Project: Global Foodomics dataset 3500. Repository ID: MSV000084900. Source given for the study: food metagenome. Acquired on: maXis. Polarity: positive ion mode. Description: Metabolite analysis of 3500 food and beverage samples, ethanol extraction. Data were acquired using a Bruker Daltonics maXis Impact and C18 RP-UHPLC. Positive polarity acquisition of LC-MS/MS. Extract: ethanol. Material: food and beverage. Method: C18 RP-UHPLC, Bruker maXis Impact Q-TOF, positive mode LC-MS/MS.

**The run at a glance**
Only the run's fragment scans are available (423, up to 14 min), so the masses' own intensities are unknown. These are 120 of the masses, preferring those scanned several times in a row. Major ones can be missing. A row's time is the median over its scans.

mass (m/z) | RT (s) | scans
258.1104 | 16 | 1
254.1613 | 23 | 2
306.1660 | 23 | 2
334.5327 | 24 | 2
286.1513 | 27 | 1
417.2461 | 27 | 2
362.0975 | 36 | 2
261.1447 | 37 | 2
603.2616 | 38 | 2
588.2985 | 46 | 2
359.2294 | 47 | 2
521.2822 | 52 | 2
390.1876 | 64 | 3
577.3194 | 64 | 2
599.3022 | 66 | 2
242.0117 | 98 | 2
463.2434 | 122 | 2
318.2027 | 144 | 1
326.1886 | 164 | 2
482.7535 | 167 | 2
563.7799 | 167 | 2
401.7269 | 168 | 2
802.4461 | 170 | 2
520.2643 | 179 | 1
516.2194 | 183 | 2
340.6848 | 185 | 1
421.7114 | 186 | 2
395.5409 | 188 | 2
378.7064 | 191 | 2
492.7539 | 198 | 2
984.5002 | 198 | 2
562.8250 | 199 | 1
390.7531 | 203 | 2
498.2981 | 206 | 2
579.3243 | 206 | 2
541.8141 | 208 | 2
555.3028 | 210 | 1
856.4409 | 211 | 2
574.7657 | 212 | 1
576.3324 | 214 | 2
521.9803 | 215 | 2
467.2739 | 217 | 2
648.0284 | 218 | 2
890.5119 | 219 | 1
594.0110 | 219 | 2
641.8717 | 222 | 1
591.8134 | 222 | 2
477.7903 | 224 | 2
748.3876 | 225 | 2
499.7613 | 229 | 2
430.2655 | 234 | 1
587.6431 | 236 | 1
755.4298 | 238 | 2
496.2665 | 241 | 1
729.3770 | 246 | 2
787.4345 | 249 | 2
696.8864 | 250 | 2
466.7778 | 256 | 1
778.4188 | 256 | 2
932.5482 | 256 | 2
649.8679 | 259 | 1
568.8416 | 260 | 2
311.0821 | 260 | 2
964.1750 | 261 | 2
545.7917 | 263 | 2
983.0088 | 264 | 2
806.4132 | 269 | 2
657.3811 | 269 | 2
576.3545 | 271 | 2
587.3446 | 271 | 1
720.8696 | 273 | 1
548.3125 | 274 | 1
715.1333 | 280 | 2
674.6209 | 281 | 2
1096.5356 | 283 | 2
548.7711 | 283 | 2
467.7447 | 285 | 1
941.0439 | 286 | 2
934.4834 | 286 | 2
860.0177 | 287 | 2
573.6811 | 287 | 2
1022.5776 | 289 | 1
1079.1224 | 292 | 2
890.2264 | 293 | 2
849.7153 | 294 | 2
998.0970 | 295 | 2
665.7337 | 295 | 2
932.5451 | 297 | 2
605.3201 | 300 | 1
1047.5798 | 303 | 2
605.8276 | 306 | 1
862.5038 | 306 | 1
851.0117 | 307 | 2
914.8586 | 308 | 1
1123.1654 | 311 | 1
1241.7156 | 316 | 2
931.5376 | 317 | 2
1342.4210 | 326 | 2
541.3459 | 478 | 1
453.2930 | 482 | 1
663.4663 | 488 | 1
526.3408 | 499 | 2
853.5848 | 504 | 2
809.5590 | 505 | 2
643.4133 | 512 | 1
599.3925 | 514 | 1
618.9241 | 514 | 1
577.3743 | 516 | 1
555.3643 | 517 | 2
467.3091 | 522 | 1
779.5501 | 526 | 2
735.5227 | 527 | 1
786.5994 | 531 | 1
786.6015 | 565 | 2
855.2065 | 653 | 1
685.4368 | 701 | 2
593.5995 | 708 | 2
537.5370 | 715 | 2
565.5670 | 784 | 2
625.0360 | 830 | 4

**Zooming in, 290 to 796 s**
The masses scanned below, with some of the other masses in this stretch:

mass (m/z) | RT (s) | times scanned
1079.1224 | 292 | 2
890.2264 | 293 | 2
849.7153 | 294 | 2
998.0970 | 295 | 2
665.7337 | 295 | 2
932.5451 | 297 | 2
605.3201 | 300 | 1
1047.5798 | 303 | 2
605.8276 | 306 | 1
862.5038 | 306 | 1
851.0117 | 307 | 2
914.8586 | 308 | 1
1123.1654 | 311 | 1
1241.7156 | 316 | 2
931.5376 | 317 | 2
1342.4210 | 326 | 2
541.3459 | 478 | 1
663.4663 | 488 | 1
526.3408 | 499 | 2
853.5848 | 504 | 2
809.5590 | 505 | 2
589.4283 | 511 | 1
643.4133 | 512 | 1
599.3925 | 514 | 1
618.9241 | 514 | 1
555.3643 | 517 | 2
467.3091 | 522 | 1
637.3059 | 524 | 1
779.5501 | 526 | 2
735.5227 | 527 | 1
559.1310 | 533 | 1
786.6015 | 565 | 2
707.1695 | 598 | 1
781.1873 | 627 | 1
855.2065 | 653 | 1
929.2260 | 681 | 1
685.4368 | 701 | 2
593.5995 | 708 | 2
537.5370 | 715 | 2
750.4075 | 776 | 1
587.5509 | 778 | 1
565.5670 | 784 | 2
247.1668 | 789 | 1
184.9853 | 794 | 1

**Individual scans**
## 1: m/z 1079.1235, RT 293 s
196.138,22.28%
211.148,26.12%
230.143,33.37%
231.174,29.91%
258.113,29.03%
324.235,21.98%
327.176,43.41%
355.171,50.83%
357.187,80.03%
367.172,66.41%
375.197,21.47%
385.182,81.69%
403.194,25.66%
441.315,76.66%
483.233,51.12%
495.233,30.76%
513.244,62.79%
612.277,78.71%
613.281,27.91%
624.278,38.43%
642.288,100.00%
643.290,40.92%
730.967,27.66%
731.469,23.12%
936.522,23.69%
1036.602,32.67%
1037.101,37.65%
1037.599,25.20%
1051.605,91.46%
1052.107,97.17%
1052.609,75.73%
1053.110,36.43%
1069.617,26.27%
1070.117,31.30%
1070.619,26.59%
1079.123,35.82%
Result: Precursor loses HCN to 1052.107.

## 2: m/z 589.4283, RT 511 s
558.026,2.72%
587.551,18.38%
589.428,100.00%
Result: The ion is C30H62NaO9+. Another ion of the same compound would help confirm this.

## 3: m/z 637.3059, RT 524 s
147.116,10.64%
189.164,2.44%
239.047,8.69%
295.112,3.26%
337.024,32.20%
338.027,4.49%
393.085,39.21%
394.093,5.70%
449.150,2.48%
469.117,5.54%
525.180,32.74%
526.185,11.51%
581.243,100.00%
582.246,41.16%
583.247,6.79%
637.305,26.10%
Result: Tentative composition C33H51O8P2+.
Structure candidates for C33H50O8P2 [M+H]+, most likely first:
CC(C)(C)c1ccc(OP2(=O)OCC3(CO2)COP(=O)(Oc2ccc(C(C)(C)C)cc2C(C)(C)C)OC3)c(C(C)(C)C)c1: 0.47
other: 0.53
Peak assignments:
147.116: C11H15+
239.047: C11H12O4P+
337.024: C11H15O8P2+
393.085: C15H23O8P2+
469.117: C21H27O8P2+
525.180: C25H35O8P2+
581.243: C29H43O8P2+
637.305: C33H51O8P2+ (precursor)

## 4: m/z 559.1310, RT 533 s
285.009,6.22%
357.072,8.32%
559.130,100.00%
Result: Likely siloxane background ion. A better scan would help confirm this.

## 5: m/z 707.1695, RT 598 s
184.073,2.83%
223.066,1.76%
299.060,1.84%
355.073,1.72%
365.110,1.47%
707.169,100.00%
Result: Likely siloxane background ion. A better scan would help confirm this.

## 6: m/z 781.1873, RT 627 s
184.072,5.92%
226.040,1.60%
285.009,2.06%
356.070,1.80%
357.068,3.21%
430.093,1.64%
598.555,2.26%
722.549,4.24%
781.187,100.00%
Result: Likely siloxane background ion. A better scan would help confirm this.

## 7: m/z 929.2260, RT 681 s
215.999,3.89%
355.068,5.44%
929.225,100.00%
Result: Likely siloxane background ion. A better scan would help confirm this.

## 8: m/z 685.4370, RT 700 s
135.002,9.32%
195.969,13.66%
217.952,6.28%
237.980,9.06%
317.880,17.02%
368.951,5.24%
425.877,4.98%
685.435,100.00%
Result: Tentative composition C42H63NaO4P+. Another ion of the same compound would help confirm this.

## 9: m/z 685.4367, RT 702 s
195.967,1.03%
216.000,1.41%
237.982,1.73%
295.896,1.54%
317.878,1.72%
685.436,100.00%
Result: Tentative composition C42H63NaO4P+. Another ion of the same compound would help confirm this.

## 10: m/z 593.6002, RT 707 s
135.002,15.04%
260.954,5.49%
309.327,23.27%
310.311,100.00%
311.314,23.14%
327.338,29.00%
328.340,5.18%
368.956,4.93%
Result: [M+H]+ of C38H76N2O2; probably CCCCCCCCCCCCCCCCCC(=O)NCCNC(=O)CCCCCCCCCCCCCCCCC or a near isomer. Likely class: Fatty Acyls.
Peak assignments:
309.327: C20H41N2+
310.311: C20H40NO+
327.338: C20H43N2O+

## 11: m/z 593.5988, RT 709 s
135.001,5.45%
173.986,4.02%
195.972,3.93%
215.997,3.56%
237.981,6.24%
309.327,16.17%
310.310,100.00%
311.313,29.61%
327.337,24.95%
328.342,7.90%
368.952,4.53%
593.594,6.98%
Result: Tentative composition C38H77N2O2+. A better scan would help confirm this.
Structure candidates for C38H76N2O2 [M+H]+, most likely first:
CCCCCCCCCCCCCCCCCC(=O)NCCNC(=O)CCCCCCCCCCCCCCCCC: 0.27
CC(C)CCCCCCCCCCCCCCC(=O)NCCNC(=O)CCCCCCCCCCCCCCC(C)C: 0.07
other: 0.66
Peak assignments:
309.327: C20H41N2+
310.310: C20H40NO+
327.337: C20H43N2O+
593.594: C38H77N2O2+ (precursor)

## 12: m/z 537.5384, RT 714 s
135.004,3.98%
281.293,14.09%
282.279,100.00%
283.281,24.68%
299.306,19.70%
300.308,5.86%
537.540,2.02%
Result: [M+H]+ of C34H68N2O2; a weak lead is N-[2-(hexadecanoylamino)ethyl]hexadecanamide, CCCCCCCCCCCCCCCC(=O)NCCNC(=O)CCCCCCCCCCCCCCC or something close to it. A better scan would help confirm this.
Peak assignments:
282.279: C18H36NO+
299.306: C18H39N2O+
537.540: C34H69N2O2+ (precursor)

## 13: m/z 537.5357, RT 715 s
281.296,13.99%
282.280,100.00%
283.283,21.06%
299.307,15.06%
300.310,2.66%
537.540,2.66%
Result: [M+H]+ of C34H68N2O2; a weak lead is N-[2-(hexadecanoylamino)ethyl]hexadecanamide, CCCCCCCCCCCCCCCC(=O)NCCNC(=O)CCCCCCCCCCCCCCC or something close to it.
Peak assignments:
281.296: C18H37N2+
282.280: C18H36NO+
299.307: C18H39N2O+
537.540: C34H69N2O2+ (precursor)

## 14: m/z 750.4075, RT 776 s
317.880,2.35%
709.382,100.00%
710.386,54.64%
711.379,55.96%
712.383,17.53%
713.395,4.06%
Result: Ranked ion formulas (unconfirmed): C39H60NO13+ 0.18.

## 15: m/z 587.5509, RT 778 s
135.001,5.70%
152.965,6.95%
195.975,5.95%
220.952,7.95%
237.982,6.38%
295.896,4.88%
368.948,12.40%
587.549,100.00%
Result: The ion is C36H72N2NaO2+. Another ion of the same compound would help confirm this.

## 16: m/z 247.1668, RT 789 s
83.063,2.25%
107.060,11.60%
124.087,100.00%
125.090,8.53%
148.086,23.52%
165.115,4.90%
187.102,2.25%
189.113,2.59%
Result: Tentative composition C12H19N6+.
Peak assignments:
107.060: C6H7N2+
124.087: C6H10N3+
148.086: C8H10N3+

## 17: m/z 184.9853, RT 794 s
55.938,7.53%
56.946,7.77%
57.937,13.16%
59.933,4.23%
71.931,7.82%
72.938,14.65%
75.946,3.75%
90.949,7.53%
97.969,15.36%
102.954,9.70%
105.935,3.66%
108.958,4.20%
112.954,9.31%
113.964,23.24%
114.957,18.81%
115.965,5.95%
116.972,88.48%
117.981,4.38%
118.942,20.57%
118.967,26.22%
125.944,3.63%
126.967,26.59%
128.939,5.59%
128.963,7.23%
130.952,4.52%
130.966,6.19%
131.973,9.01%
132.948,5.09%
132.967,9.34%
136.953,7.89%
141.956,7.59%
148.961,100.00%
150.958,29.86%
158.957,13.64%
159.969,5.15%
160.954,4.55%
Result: Likely inorganic or metal-containing ion.

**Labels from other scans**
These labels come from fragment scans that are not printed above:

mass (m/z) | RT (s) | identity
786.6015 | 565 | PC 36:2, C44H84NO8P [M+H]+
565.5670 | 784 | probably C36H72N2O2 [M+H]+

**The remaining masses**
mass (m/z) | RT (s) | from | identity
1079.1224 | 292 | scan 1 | unknown
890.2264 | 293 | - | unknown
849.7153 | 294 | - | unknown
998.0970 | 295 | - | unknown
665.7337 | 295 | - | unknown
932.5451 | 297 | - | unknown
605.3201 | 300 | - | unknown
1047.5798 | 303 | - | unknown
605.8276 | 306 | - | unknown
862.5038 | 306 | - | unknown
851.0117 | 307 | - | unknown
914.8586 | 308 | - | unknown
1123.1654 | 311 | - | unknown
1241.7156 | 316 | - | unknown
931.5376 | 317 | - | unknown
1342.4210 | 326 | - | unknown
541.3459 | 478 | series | probably a PEG-type polymer or detergent, in a series with steps of C2H4O
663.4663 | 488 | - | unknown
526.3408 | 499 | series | probably a PEG-type polymer or detergent, in a series with steps of C2H4O
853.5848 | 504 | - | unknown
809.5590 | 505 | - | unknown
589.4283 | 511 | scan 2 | probably C30H62NaO9+
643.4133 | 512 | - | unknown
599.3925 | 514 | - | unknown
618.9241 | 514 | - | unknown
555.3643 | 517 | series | probably a PEG-type polymer or detergent, in a series with steps of C2H4O
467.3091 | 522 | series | probably a PEG-type polymer or detergent, in a series with steps of C2H4O
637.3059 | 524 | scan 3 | tentatively C33H51O8P2+
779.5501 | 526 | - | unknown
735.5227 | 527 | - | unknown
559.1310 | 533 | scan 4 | probably a siloxane background ion
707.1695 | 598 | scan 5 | probably a siloxane background ion
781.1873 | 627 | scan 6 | probably a siloxane background ion
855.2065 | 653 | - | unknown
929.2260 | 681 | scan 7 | probably a siloxane background ion
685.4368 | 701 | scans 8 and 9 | tentatively C42H63NaO4P+
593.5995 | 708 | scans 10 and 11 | likely CCCCCCCCCCCCCCCCCC(=O)NCCNC(=O)CCCCCCCCCCCCCCCCC or an isomer, C38H76N2O2 [M+H]+, usually a lab contaminant
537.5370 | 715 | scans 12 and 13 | tentatively N-[2-(hexadecanoylamino)ethyl]hexadecanamide or an isomer, C34H68N2O2 [M+H]+, usually a lab contaminant
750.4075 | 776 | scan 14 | unknown
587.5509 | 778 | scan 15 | probably C36H72N2NaO2+
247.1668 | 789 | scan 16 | tentatively C12H19N6+
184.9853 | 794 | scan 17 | probably an inorganic or metal-containing ion